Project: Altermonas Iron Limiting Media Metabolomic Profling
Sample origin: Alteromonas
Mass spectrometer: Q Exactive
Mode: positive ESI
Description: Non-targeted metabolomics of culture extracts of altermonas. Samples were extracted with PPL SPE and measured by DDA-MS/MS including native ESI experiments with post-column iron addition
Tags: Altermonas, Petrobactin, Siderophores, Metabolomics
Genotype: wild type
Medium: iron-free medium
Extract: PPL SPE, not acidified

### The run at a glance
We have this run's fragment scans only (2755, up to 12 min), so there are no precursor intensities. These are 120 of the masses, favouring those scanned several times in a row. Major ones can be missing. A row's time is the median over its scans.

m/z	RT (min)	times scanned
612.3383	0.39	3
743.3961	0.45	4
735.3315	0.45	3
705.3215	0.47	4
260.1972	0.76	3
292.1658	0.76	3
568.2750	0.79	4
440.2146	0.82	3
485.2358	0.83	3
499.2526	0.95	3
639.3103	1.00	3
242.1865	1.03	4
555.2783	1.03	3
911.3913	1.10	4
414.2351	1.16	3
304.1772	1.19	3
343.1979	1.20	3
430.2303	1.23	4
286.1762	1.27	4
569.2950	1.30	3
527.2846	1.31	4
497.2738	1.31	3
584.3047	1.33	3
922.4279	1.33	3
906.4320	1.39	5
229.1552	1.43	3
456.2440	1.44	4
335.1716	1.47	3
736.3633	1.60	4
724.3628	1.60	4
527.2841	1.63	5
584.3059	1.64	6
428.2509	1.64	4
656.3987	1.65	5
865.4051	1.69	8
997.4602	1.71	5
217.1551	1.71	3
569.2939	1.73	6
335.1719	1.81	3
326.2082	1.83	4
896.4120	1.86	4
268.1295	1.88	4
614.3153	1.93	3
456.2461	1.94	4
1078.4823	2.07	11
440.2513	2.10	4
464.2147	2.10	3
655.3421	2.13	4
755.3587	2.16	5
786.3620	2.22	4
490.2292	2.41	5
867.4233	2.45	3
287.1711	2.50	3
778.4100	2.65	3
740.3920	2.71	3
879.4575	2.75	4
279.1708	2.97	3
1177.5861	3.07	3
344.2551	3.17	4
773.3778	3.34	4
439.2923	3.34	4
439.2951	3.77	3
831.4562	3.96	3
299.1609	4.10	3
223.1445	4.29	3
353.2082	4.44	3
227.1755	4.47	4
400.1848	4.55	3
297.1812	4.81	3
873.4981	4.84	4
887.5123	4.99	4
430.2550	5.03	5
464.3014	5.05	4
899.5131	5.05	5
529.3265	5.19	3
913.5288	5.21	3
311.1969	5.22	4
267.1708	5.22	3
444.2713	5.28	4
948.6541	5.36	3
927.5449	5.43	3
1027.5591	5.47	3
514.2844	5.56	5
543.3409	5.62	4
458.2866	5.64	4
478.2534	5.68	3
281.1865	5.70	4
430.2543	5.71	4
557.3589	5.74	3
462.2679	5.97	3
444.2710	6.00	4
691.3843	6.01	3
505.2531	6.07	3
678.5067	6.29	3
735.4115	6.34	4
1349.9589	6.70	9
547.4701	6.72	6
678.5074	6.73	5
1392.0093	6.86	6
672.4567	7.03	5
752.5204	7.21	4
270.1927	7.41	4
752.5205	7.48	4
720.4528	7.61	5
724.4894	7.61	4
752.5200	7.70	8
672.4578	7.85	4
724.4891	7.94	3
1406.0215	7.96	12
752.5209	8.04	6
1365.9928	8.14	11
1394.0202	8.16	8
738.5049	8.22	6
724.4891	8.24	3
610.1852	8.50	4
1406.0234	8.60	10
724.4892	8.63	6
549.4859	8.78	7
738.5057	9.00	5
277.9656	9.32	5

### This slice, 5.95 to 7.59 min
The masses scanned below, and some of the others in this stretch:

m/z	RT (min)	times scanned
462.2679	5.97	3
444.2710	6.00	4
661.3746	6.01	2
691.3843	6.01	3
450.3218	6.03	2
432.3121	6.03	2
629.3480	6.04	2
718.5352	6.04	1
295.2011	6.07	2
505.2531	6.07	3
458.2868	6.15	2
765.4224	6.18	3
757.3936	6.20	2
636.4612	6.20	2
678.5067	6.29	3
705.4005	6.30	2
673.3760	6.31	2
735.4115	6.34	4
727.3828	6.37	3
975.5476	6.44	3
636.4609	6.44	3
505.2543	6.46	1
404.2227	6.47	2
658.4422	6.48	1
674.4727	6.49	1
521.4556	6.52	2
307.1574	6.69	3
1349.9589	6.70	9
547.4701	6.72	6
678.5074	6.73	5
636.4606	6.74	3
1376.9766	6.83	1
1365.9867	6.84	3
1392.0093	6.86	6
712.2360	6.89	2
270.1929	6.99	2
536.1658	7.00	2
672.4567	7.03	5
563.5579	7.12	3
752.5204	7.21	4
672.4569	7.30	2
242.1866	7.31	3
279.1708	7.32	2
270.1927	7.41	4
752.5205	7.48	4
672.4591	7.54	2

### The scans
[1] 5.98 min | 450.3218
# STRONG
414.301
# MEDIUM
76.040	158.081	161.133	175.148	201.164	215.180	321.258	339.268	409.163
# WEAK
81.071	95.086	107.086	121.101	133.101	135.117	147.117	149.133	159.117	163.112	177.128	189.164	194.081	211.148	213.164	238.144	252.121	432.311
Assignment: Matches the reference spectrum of Glycoursodeoxycholic acid. Formula C26H43NO5, ion [M+H]+, structure CC(CCC(=O)NCC(=O)O)C1CCC2C3C(O)CC4CC(O)CCC4(C)C3CCC12C. The spectrum does not separate it from glycodeoxycholic acid (CC(CCC(=O)NCC(=O)O)C1CCC2C3CCC4CC(O)CCC4(C)C3CC(O)C12C). (Lipids and lipid-like molecules / Steroids and steroid derivatives).
Peak formulas, by exact mass: 76.040 C2H6NO2+; 81.071 C6H9+; 95.086 C7H11+; 107.086 C8H11+; 121.101 C9H13+; 133.101 C10H13+; 135.117 C10H15+; 147.117 C11H15+; 149.133 C11H17+; 158.081 C7H12NO3+; 159.117 C12H15+; 161.133 C12H17+; 163.112 C11H15O+; 175.148 C13H19+; 177.128 C12H17O+; 189.164 C14H21+; 201.164 C15H21+; 211.148 C16H19+; 213.164 C16H21+; 215.180 C16H23+; 238.144 C13H20NO3+; 321.258 C24H33+; 339.268 C24H35O+; 414.301 C26H40NO3+ (loss of 2 H2O); 432.311 C26H42NO4+ (loss of H2O)

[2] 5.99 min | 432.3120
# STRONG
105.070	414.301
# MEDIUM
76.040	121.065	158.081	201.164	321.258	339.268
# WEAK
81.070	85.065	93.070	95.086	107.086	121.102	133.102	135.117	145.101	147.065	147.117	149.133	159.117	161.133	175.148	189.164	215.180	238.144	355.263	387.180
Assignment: Elutes with scan 1, and the two masses fit one molecule, C26H43NO5, as [M+H]+ there and [M+H-H2O]+ here. The ion is then C26H42NO4+.
Peak formulas, by exact mass: 76.040 C2H6NO2+; 93.070 C7H9+; 105.070 C8H9+; 107.086 C8H11+; 121.065 C8H9O+; 135.117 C10H15+; 147.065 C6H11O4+; 147.117 C11H15+; 149.133 C11H17+; 158.081 C7H12NO3+; 161.133 C12H17+; 175.148 C13H19+; 201.164 C15H21+; 215.180 C16H23+; 321.258 C24H33+; 339.268 C24H35O+ (loss of C2H7NO3); 355.263 C24H35O2+ (loss of C2H7NO2); 414.301 C26H40NO3+ (loss of H2O)

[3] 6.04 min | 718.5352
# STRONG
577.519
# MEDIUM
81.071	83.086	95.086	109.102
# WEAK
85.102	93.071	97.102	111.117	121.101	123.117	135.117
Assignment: Fragments are those of a phosphatidylethanolamine. Mass fits PE 34:1, C39H76NO8P, as [M+H]+.
Peak formulas, by exact mass: 81.071 C6H9+; 83.086 C6H11+; 85.102 C6H13+; 95.086 C7H11+; 97.102 C7H13+; 109.102 C8H13+; 121.101 C9H13+; 123.117 C9H15+; 577.519 C37H69O4+

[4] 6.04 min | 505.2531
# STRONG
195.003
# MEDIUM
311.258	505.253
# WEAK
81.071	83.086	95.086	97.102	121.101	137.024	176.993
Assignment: Likely formula C22H43O9P ([M+Na]+, ion C22H43NaO9P+). (p = 0.99). Likely class: Glycerophospholipids.
Peak formulas, by exact mass: 81.071 C6H9+; 83.086 C6H11+; 95.086 C7H11+; 195.003 C3H9NaO6P+; 311.258 C19H35O3+; 505.253 C22H43NaO9P+ (precursor)

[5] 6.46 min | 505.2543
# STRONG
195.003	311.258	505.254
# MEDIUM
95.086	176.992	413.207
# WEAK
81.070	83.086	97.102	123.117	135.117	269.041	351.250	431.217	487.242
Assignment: [M+Na]+ of LPG 16:1, C22H43O9P. (p = 0.97).
Peak formulas, by exact mass: 81.070 C6H9+; 83.086 C6H11+; 95.086 C7H11+; 97.102 C7H13+; 176.992 C3H7NaO5P+; 195.003 C3H9NaO6P+; 269.041 C6H15NaO8P+; 311.258 C19H35O3+; 413.207 C19H35NaO6P+ (loss of C3H8O3); 487.242 C22H41NaO8P+ (loss of H2O); 505.254 C22H43NaO9P+ (precursor)

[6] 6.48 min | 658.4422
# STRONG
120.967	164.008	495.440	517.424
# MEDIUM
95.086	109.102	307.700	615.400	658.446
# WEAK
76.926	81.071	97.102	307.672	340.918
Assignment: Likely formula C33H66NO8P ([M+Na]+, ion C33H66NNaO8P+). (p = 0.99). Likely class: Glycerophospholipids.
Peak formulas, by exact mass: 81.071 C6H9+; 95.086 C7H11+; 97.102 C7H13+; 109.102 C8H13+; 164.008 C2H8NNaO4P+; 517.424 C31H58NaO4+; 615.400 C31H61NaO8P+ (loss of C2H5N); 658.446 C33H66NNaO8P+ (precursor)

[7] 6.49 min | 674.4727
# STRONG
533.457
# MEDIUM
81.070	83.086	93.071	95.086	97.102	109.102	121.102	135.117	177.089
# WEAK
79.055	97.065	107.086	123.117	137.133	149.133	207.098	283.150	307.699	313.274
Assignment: Ion formula C36H69NO8P+; adduct and structure open. (p = 0.99).
Peak formulas, by exact mass: 79.055 C6H7+; 81.070 C6H9+; 83.086 C6H11+; 93.071 C7H9+; 95.086 C7H11+; 97.065 C6H9O+; 97.102 C7H13+; 109.102 C8H13+; 121.102 C9H13+; 123.117 C9H15+; 135.117 C10H15+; 149.133 C11H17+; 533.457 C34H61O4+

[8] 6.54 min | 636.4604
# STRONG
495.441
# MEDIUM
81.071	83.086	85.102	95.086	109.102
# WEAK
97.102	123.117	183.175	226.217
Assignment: Elutes with scan 6, and together they fit one molecule, C33H66NO8P, as [M+Na]+ there and [M+H]+ here. Fragments are those of a phosphatidylethanolamine. Mass fits PE 28:0, C33H66NO8P, as [M+H]+.
Peak formulas, by exact mass: 81.071 C6H9+; 83.086 C6H11+; 85.102 C6H13+; 95.086 C7H11+; 97.102 C7H13+; 109.102 C8H13+; 123.117 C9H15+; 183.175 C12H23O+; 495.441 C31H59O4+

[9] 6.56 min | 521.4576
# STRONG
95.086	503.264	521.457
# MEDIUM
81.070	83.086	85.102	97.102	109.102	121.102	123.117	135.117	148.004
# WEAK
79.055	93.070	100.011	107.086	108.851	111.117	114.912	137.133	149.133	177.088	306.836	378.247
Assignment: Ion formula C33H61O4+; adduct and structure open. (p = 1.00). Likely class: Glycerolipids.
Peak formulas, by exact mass: 79.055 C6H7+; 81.070 C6H9+; 83.086 C6H11+; 85.102 C6H13+; 93.070 C7H9+; 95.086 C7H11+; 97.102 C7H13+; 107.086 C8H11+; 109.102 C8H13+; 111.117 C8H15+; 121.102 C9H13+; 123.117 C9H15+; 135.117 C10H15+; 137.133 C10H17+; 149.133 C11H17+; 521.457 C33H61O4+ (precursor)

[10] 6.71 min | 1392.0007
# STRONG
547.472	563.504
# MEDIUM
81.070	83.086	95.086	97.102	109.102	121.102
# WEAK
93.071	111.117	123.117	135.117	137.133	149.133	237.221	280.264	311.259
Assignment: Low-mass fragments fit 135.117 C10H15+, 123.117 C9H15+, 121.102 C9H13+, 109.102 C8H13+, 97.102 C7H13+, 95.086 C7H11+, 93.071 C7H9+, 83.086 C6H11+, 81.070 C6H9+. No formula scored well. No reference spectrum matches.

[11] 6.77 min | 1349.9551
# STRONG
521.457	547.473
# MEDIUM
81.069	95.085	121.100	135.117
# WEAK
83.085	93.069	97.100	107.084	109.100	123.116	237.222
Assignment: Ion formula C70H140N2NaO16P2+; adduct and structure open. This ion alone may not settle the call. Much of the strong signal is not assigned to this ion.

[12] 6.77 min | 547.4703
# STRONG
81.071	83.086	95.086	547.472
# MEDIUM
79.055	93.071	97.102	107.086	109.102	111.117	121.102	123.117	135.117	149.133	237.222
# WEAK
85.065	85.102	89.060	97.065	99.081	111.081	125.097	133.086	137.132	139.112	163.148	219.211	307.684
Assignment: Best ion formula, uncertain: C35H63O4+.
Peak formulas, by exact mass: 79.055 C6H7+; 81.071 C6H9+; 83.086 C6H11+; 85.065 C5H9O+; 85.102 C6H13+; 93.071 C7H9+; 95.086 C7H11+; 97.065 C6H9O+; 97.102 C7H13+; 99.081 C6H11O+; 107.086 C8H11+; 109.102 C8H13+; 111.081 C7H11O+; 111.117 C8H15+; 121.102 C9H13+; 123.117 C9H15+; 125.097 C8H13O+; 135.117 C10H15+; 137.132 C10H17+; 139.112 C9H15O+; 149.133 C11H17+; 163.148 C12H19+; 219.211 C16H27+; 237.222 C16H29O+; 547.472 C35H63O4+ (precursor)

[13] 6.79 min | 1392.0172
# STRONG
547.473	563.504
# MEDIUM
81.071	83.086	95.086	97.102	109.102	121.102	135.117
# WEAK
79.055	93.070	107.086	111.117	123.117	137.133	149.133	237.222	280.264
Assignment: Low-mass fragments fit 135.117 C10H15+, 123.117 C9H15+, 121.102 C9H13+, 111.117 C8H15+, 109.102 C8H13+, 97.102 C7H13+, 95.086 C7H11+, 93.070 C7H9+, 83.086 C6H11+, 81.071 C6H9+. No formula scored well. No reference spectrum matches.

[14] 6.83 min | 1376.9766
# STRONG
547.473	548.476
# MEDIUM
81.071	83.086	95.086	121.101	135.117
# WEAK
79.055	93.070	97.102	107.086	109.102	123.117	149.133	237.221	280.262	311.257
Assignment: Low-mass fragments fit 135.117 C10H15+, 121.101 C9H13+, 109.102 C8H13+, 97.102 C7H13+, 95.086 C7H11+, 93.070 C7H9+, 83.086 C6H11+, 81.071 C6H9+. No formula scored well. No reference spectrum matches.

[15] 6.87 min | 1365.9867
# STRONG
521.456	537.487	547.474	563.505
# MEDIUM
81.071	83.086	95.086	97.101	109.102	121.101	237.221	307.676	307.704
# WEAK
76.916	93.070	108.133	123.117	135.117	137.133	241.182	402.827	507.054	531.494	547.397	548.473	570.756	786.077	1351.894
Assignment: Low-mass fragments fit 137.133 C10H17+, 135.117 C10H15+, 123.117 C9H15+, 121.101 C9H13+, 109.102 C8H13+, 97.101 C7H13+, 95.086 C7H11+, 93.070 C7H9+, 83.086 C6H11+, 81.071 C6H9+. No formula scored well. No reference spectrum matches.

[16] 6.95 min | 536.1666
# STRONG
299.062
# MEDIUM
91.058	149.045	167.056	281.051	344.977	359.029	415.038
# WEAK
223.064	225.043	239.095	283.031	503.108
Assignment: Likely siloxane background ion. (p = 0.95)

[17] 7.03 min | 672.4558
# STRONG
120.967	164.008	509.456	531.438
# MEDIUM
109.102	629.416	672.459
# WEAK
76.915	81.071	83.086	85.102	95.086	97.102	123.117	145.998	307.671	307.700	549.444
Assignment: [M+Na]+ of PE 29:0, C34H68NO8P. (p = 0.99).
Peak formulas, by exact mass: 81.071 C6H9+; 83.086 C6H11+; 85.102 C6H13+; 95.086 C7H11+; 97.102 C7H13+; 109.102 C8H13+; 164.008 C2H8NNaO4P+; 531.438 C32H60NaO4+; 629.416 C32H63NaO8P+ (loss of C2H5N); 672.459 C34H68NNaO8P+ (precursor)

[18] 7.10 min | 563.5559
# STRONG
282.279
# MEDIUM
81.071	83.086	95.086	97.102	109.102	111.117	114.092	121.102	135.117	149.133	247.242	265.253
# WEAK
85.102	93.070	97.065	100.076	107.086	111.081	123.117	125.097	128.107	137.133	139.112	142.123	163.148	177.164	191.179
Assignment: The ion at 282.279 would be the monomer if this is a proton-bound dimer. Low-mass fragments fit 163.148 C12H19+, 149.133 C11H17+, 135.117 C10H15+, 123.117 C9H15+, 121.102 C9H13+, 114.092 C6H12NO+, 111.117 C8H15+, 111.081 C7H11O+, 109.102 C8H13+, 107.086 C8H11+, 100.076 C5H10NO+, 97.102 C7H13+, 97.065 C6H9O+, 95.086 C7H11+, 93.070 C7H9+, 83.086 C6H11+, 81.071 C6H9+. No formula scored well. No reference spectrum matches.

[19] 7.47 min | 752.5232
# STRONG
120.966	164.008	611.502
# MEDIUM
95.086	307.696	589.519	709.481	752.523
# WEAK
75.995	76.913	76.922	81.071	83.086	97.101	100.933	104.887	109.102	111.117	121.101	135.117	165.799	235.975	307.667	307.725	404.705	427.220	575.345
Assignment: Likely formula C40H76NO8P ([M+Na]+, ion C40H76NNaO8P+). (p = 0.92).
Peak formulas, by exact mass: 81.071 C6H9+; 83.086 C6H11+; 95.086 C7H11+; 97.101 C7H13+; 109.102 C8H13+; 135.117 C10H15+; 164.008 C2H8NNaO4P+; 611.502 C38H68NaO4+; 709.481 C38H71NaO8P+ (loss of C2H5N); 752.523 C40H76NNaO8P+ (precursor)

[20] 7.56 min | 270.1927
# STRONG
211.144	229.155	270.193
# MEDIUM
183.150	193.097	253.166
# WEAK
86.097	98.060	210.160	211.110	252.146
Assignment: Best ion formula, uncertain: C12H24N5O2+. (p = 0.61).
Ranked candidates for C12H23N5O2 [M+H]+: 27% cyclo(L-Leu-Arg), CC(C)CC1NC(=O)C(CCCNC(=N)N)NC1=O; 3% CCC(C)C1NC(=O)C(CCCNC(=N)N)NC1=O (in silico); 70% something else
Peak formulas, by exact mass: 86.097 C5H12N+; 98.060 C5H8NO+; 183.150 C10H19N2O+ (loss of C2H5N3O); 211.144 C11H19N2O2+ (loss of CH5N3); 253.166 C12H21N4O2+ (loss of NH3); 270.193 C12H24N5O2+ (precursor)

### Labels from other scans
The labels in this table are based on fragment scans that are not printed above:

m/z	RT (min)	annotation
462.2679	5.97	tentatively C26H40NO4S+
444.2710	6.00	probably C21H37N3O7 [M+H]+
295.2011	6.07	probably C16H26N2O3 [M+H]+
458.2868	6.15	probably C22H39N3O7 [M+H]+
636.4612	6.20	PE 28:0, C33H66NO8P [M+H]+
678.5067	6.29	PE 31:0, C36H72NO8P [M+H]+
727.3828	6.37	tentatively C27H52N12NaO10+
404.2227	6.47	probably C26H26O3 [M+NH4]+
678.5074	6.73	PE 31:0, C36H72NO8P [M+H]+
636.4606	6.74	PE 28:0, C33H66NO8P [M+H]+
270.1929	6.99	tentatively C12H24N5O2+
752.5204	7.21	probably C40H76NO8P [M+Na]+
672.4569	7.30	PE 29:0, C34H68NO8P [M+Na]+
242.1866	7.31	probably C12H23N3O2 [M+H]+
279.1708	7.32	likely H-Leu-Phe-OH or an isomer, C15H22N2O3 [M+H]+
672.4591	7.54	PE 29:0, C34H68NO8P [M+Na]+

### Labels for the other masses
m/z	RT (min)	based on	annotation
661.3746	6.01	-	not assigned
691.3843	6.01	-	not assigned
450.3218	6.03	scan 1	putatively Glycoursodeoxycholic acid or an isomer, C26H43NO5 [M+H]+
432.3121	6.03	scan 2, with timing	probably [M+H-H2O]+ of the molecule that gives 450.3218 (putatively Glycoursodeoxycholic acid or an isomer)
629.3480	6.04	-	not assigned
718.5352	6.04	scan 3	PE 34:1, C39H76NO8P [M+H]+
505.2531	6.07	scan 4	probably C22H43O9P [M+Na]+
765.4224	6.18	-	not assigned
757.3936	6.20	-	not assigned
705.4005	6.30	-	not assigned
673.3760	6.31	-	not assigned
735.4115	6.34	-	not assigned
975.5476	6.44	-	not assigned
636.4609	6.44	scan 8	PE 28:0, C33H66NO8P [M+H]+
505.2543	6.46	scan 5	LPG 16:1, C22H43O9P [M+Na]+
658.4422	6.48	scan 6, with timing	probably [M+Na]+ of the molecule that gives 636.4609 (PE 28:0)
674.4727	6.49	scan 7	C36H69NO8P+
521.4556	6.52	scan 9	C33H61O4+
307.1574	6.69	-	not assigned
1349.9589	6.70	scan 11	probably C70H140N2NaO16P2+ (the spectrum may be mixed)
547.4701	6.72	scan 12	tentatively C35H63O4+
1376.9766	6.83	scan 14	not assigned
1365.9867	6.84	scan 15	not assigned
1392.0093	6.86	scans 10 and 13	not assigned
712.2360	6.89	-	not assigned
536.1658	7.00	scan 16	probably a siloxane background ion
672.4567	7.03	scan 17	PE 29:0, C34H68NO8P [M+Na]+
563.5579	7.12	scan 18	not assigned
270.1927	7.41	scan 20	tentatively C12H24N5O2+
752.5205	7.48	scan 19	probably C40H76NO8P [M+Na]+

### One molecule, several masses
- At 6.03 min, 2 masses probably come from one molecule, putatively Glycoursodeoxycholic acid or an isomer (C26H43NO5): 450.3218 [M+H]+ and 432.3121 [M+H-H2O]+.
- At 6.44 min, 2 masses probably come from one molecule, PE 28:0 (C33H66NO8P): 636.4609 [M+H]+ and 658.4422 [M+Na]+.